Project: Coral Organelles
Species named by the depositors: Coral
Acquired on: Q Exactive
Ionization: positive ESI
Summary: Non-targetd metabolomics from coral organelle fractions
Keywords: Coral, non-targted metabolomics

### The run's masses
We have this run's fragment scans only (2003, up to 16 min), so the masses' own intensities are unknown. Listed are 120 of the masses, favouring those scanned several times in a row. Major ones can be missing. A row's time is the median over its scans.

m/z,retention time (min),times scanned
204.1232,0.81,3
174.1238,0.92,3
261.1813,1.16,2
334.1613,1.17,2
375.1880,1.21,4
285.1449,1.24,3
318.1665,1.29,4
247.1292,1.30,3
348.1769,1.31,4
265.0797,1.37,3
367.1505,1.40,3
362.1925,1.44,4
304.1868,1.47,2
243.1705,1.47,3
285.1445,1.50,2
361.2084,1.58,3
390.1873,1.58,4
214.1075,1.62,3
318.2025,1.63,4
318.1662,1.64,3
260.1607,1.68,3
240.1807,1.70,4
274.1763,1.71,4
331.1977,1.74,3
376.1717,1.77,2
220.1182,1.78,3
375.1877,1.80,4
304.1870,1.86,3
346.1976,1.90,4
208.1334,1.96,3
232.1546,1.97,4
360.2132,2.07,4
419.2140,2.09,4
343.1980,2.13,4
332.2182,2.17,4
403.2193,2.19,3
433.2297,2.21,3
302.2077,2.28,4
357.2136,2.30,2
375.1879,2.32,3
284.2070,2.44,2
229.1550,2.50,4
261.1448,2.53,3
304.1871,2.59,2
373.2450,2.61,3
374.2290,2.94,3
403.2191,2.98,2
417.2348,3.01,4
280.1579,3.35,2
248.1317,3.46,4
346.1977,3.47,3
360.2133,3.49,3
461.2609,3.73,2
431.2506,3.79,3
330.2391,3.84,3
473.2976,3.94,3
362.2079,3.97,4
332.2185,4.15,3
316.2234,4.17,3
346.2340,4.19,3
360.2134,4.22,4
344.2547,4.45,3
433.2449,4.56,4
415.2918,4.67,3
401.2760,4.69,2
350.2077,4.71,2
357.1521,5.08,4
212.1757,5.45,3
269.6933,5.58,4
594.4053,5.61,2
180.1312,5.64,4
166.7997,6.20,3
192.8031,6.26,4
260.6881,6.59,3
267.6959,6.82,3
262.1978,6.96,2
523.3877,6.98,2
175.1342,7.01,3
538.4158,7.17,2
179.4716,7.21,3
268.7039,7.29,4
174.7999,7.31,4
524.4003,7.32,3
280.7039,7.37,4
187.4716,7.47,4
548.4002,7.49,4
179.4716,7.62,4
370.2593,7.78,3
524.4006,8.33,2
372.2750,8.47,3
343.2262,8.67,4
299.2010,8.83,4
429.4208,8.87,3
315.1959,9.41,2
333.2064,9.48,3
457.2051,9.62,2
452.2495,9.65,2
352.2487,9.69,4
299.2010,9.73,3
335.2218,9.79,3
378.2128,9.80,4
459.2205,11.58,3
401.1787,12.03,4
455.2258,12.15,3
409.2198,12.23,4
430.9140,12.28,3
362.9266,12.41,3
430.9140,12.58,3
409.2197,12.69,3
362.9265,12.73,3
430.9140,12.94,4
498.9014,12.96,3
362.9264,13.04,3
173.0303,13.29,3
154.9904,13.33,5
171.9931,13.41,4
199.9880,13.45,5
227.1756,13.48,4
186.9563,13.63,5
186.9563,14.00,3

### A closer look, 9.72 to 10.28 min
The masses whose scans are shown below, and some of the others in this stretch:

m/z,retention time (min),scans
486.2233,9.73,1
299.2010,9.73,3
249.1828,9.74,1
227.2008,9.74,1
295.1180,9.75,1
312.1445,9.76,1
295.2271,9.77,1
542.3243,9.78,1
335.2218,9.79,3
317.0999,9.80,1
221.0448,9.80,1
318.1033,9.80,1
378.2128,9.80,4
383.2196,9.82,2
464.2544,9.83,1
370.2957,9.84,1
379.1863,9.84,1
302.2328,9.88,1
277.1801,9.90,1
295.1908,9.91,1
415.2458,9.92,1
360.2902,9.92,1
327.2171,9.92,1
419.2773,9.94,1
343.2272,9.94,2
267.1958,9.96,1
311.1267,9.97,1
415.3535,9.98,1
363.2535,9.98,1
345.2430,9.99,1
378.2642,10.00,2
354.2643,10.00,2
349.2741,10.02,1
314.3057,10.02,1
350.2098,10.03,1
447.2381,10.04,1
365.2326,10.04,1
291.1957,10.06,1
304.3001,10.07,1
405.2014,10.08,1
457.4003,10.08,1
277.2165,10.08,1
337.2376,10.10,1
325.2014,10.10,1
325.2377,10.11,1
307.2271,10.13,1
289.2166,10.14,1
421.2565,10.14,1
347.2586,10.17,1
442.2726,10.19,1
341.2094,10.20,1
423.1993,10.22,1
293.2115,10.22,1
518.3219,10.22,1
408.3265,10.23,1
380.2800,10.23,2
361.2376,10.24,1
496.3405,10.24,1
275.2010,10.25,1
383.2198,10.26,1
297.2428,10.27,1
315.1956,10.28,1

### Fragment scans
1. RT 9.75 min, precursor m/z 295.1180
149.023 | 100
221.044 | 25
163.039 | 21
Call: Likely formula C15H18O6 ([M+H]+, ion C15H19O6+). Class: Benzene and substituted derivatives.

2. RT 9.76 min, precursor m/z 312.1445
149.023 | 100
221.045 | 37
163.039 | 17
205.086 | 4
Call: Comes out with scan 1, and the two masses fit one molecule, C15H18O6, as [M+H]+ there and [M+NH4]+ here. The ion is then C15H22NO6+.

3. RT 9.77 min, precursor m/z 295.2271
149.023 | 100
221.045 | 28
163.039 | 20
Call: Ion formula probably C18H31O3+.

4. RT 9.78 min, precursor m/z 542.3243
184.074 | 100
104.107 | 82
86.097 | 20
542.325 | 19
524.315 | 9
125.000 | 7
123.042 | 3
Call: Lipid: LPC 20:5 (C28H48NO7P, [M+H]+).

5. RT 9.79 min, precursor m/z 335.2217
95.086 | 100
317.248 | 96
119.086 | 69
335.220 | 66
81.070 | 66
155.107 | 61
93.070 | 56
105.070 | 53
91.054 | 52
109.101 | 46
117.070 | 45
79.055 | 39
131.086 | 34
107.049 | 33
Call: Likely formula C20H30O4 ([M+H]+, ion C20H31O4+). A better scan would help confirm this.

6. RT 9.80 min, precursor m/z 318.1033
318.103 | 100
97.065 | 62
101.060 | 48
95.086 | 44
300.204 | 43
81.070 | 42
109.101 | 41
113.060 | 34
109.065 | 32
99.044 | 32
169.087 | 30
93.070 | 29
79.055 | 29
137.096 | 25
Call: Ranked ion formulas (unconfirmed): C9H20NO11+, score 0.74. Low-mass fragments fit 109.101 C8H13+, 101.060 C5H9O2+, 97.065 C6H9O+, 95.086 C7H11+, 81.070 C6H9+.

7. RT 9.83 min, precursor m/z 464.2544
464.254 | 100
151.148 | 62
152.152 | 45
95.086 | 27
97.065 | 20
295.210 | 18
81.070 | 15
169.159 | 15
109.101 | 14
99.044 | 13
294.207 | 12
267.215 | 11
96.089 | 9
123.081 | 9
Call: Low-mass fragments fit 169.159 C11H21O+, 151.148 C11H19+, 97.065 C6H9O+, 95.086 C7H11+, 81.070 C6H9+.

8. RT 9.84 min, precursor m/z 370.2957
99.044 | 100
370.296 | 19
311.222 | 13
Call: Ion formula C21H40NO4+; adduct and structure open.

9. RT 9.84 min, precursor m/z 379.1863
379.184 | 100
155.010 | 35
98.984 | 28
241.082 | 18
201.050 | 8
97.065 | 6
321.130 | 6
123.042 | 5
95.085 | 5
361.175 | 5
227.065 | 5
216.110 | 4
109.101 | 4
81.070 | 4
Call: Comes out with scan 5, and the two masses fit one molecule, C20H30O4, as [M+H]+ there and [M+2Na-H]+ here. Going by this scan only: Precursor loses H2O to 361.175. Low-mass fragments fit 109.101 C8H13+, 97.065 C6H9O+, 95.085 C7H11+, 81.070 C6H9+.

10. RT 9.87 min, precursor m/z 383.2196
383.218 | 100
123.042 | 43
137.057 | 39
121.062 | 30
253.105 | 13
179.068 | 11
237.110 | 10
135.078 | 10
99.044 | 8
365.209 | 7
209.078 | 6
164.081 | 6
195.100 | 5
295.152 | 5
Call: Assigned ions: 179.068 C8H12NaO3+, 137.057 C6H10NaO2+, 123.042 C5H8NaO2+, 121.062 C6H10NaO+. Likely formula C22H32O4 ([M+Na]+, ion C22H32NaO4+).

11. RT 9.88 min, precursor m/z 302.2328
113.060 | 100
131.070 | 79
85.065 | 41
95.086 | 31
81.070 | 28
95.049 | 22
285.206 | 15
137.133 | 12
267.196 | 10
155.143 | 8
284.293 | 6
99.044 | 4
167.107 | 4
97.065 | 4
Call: Ion formula C16H32NO4+; adduct and structure open.

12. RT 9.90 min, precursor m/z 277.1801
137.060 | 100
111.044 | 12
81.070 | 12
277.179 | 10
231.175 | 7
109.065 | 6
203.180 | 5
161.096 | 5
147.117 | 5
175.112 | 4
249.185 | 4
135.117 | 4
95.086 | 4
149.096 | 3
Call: Ion formula C17H25O3+; adduct and structure open.

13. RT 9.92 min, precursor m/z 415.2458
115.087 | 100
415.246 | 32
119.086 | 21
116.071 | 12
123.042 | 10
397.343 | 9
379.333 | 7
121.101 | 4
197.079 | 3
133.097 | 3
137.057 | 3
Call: Ranked ion formulas (unconfirmed): C21H31N6O3+, score 0.13. Low-mass fragments fit 119.086 C9H11+, 116.071 C5H10NO2+, 115.087 C5H11N2O+.

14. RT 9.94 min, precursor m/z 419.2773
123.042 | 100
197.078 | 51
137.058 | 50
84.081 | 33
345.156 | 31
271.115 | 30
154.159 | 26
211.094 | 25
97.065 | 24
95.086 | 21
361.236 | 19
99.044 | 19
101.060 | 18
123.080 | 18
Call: Low-mass fragments fit 154.159 C10H20N+, 99.044 C5H7O2+, 97.065 C6H9O+, 95.086 C7H11+, 84.081 C5H10N+.

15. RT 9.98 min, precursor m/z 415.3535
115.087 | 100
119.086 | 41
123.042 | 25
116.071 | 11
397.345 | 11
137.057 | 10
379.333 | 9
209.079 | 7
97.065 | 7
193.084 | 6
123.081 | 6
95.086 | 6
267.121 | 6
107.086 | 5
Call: Likely formula C23H46N2O4 ([M+H]+, ion C23H47N2O4+). Class: Carboxylic acids and derivatives.
Ranked candidates for C23H46N2O4 [M+H]+: 3-hydroxyoctadecanoyl ornithine, CCCCCCCCCCCCCCCC(O)CC(=O)NC(CCCN)C(=O)O 12%; none of these 88%

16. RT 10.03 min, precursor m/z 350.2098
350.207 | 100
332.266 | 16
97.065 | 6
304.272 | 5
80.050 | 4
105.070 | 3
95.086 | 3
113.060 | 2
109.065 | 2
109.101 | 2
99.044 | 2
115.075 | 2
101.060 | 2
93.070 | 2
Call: Low-mass fragments fit 113.060 C6H9O2+, 105.070 C8H9+, 97.065 C6H9O+, 95.086 C7H11+, 80.050 C5H6N+.

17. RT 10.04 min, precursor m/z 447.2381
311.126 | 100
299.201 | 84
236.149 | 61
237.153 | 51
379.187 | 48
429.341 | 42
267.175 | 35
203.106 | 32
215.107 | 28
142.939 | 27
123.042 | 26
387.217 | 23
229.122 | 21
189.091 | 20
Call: Assigned ions: 299.201 C20H27O2+, 267.175 C19H23O+, 203.106 C13H15O2+. Ion formula probably C25H35O7+.

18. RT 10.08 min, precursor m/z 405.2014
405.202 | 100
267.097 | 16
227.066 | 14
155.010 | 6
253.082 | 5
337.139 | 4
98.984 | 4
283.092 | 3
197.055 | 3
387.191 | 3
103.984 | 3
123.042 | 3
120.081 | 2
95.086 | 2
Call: Precursor loses H2O to 387.191, C5H8 to 337.139. Low-mass fragments fit 120.081 C8H10N+, 95.086 C7H11+.

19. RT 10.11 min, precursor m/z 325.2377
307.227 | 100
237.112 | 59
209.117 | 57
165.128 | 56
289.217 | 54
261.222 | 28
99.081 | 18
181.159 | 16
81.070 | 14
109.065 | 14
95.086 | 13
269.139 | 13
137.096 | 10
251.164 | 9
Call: Likely formula C19H32O4 ([M+H]+, ion C19H33O4+).

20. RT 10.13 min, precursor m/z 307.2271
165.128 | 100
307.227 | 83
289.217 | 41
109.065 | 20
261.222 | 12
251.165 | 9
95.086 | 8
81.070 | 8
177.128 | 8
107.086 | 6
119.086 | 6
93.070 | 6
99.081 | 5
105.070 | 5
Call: Appears at about the same time as scan 19, and the two masses fit one molecule, C19H32O4, as [M+H]+ there and [M+H-H2O]+ here. So this ion is probably C19H31O3+.

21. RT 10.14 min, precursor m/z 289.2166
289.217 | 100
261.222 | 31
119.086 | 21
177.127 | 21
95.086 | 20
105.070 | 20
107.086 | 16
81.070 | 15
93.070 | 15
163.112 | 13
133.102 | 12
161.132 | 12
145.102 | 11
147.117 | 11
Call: Elutes with scan 19, and together they fit one molecule, C19H32O4, as [M+H]+ there and [M+H-2H2O]+ here. That would make the ion C19H29O2+.

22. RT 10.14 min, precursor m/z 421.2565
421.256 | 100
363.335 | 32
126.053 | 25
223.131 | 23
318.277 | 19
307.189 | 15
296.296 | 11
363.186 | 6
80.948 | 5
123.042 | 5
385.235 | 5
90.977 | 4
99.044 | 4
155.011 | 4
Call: Precursor loses 2 H2O to 385.235. Low-mass fragments fit 99.044 C5H7O2+.

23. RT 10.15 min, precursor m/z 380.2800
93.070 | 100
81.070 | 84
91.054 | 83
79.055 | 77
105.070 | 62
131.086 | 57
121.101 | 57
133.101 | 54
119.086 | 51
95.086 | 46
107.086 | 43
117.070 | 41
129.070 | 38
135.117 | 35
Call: Level 3: related to the [M+NH4]+ ion of 7-hydroxy-1,4a-dimethyl-9-oxo-7-propan-2-yl-2,3,4,4b,5,6,10,10a-octahydrophenanthrene-1-carboxylic acid, CC(C)C1(O)C=C2C(=O)CC3C(C)(C(=O)O)CCCC3(C)C2CC1, with +C2H4 (+28.0313 Da). Formula C22H34O4, [M+NH4]+. The formula is firmer than the structure.

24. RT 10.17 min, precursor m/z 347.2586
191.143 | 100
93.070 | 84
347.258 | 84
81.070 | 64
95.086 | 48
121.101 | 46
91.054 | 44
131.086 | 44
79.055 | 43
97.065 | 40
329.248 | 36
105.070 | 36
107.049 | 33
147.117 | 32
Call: Fragments: 191.143 C13H19O+, 121.101 C9H13+, 95.086 C7H11+, 93.070 C7H9+, 91.054 C7H7+, 81.070 C6H9+. Ion formula C22H35O3+; adduct and structure open.

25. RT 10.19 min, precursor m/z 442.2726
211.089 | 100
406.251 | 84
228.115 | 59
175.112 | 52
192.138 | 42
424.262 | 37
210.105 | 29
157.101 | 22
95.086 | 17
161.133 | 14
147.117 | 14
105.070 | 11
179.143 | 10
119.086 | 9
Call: Ranked ion formulas (unconfirmed): C23H41NO5P+, score 0.86; C24H41ClNO4+, score 0.13. Top candidate: [M+H]+ of C23H40NO5P. Assuming C23H41NO5P+: assigned product ions: 406.251 C23H37NO3P+, 192.138 C12H18NO+, 175.112 C12H15O+. Precursor loses H2O to 424.262, 2 H2O to 406.251.

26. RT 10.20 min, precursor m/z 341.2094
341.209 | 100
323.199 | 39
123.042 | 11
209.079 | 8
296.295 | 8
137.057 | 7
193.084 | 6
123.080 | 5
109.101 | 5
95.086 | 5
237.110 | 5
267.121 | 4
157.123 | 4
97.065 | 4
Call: Likely formula C20H30O3 ([M+Na]+, ion C20H30NaO3+).

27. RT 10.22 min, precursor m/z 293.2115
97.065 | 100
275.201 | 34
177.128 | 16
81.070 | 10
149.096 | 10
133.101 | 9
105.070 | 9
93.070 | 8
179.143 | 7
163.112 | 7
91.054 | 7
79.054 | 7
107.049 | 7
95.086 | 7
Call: Ion formula C18H29O3+; adduct and structure open.

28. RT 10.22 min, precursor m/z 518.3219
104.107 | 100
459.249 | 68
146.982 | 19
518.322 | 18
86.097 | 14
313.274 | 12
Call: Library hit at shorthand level: LPC 16:0 | C24H50NO7P | [M+Na]+. Belongs to lysophosphatidylcholine.

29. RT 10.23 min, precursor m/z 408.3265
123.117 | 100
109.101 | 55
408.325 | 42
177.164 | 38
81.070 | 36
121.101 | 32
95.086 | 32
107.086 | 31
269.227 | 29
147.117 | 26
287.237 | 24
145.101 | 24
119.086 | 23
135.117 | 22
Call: Ion formula C28H42NO+; adduct and structure open. Class: Prenol lipids.

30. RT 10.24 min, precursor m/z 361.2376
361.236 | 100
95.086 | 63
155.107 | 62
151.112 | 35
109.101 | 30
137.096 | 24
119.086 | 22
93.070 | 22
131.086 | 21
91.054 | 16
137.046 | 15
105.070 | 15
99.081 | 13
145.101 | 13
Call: Assigned product ions: 155.107 C9H15O2+, 151.112 C10H15O+, 137.096 C9H13O+, 119.086 C9H11+, 109.101 C8H13+, 95.086 C7H11+. Ion formula C22H33O4+; adduct and structure open.

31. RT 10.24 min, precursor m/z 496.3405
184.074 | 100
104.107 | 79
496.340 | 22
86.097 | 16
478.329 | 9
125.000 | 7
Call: Appears at about the same time as scan 28, and together they fit one molecule, C24H50NO7P, as [M+Na]+ there and [M+H]+ here. Assigned product ions: 184.074 C5H15NO4P+, 104.107 C5H14NO+. lysophosphatidylcholine; LPC 16:0; C24H50NO7P; [M+H]+.

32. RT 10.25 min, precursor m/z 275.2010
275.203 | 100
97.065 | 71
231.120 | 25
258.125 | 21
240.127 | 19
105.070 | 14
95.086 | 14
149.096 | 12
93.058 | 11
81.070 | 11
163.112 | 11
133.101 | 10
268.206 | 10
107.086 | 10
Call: Low-mass fragments fit 149.096 C10H13O+, 105.070 C8H9+, 97.065 C6H9O+, 95.086 C7H11+, 81.070 C6H9+.

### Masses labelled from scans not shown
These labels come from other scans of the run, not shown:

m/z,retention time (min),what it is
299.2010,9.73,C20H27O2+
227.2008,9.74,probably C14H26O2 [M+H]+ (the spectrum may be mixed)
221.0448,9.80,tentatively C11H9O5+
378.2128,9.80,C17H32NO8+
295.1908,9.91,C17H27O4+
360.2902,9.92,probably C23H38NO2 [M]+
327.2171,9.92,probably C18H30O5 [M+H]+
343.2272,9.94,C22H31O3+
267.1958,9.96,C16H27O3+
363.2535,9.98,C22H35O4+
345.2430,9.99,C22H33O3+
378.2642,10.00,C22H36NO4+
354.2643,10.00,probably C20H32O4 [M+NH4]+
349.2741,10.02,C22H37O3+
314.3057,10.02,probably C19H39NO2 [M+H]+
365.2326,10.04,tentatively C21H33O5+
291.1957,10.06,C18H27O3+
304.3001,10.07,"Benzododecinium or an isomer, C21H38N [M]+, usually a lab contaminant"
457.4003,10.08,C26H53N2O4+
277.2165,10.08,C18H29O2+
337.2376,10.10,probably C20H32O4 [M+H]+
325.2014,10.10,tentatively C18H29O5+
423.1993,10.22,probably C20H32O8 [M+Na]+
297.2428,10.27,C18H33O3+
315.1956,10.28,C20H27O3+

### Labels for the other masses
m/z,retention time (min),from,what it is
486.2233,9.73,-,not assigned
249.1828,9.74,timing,probably [M+Na]+ of the molecule that gives 227.2008 (C14H26O2)
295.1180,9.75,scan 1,probably C15H18O6 [M+H]+
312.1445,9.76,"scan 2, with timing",probably [M+NH4]+ of the molecule that gives 295.1180 (C15H18O6)
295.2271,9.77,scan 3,tentatively C18H31O3+
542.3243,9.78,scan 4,"LPC 20:5, C28H48NO7P [M+H]+"
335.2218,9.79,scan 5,probably C20H30O4 [M+H]+
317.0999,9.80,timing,probably [M+Na]+ of the molecule that gives 295.1180 (C15H18O6)
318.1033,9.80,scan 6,not assigned
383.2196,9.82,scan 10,probably C22H32O4 [M+Na]+
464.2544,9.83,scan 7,not assigned
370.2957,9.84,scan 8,C21H40NO4+
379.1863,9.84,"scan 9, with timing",probably [M+2Na-H]+ of the molecule that gives 335.2218 (C20H30O4)
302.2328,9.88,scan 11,C16H32NO4+
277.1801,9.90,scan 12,C17H25O3+
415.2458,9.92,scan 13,not assigned
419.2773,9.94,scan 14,not assigned
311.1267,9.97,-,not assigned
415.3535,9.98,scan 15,probably C23H46N2O4 [M+H]+
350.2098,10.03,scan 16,not assigned
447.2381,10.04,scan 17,tentatively C25H35O7+
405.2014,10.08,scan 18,not assigned
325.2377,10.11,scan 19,probably C19H32O4 [M+H]+
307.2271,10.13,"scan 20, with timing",probably [M+H-H2O]+ of the molecule that gives 325.2377 (C19H32O4)
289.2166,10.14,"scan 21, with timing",probably [M+H-2H2O]+ of the molecule that gives 325.2377 (C19H32O4)
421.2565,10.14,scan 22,not assigned
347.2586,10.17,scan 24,C22H35O3+
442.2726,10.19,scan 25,not assigned
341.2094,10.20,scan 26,probably C20H30O3 [M+Na]+
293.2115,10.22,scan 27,C18H29O3+
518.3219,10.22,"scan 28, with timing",probably [M+Na]+ of the molecule that gives 496.3405 (LPC 16:0)
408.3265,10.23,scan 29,C28H42NO+
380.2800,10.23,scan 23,probably C22H34O4 [M+NH4]+
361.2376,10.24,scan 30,C22H33O4+
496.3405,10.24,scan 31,"LPC 16:0, C24H50NO7P [M+H]+"
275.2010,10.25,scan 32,not assigned
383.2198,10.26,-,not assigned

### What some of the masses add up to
- At 9.74 min, 2 masses probably come from one molecule, C14H26O2: 227.2008 [M+H]+ and 249.1828 [M+Na]+.
- At 9.75 min, 3 masses probably come from one molecule, C15H18O6: 295.1180 [M+H]+, 317.0999 [M+Na]+ and 312.1445 [M+NH4]+.
- At 9.79 min, 2 masses probably come from one molecule, C20H30O4: 335.2218 [M+H]+ and 379.1863 [M+2Na-H]+.
- At 10.11 min, 3 masses probably come from one molecule, C19H32O4: 325.2377 [M+H]+, 307.2271 [M+H-H2O]+ and 289.2166 [M+H-2H2O]+.
- At 10.24 min, 2 masses probably come from one molecule, LPC 16:0 (C24H50NO7P): 496.3405 [M+H]+ and 518.3219 [M+Na]+.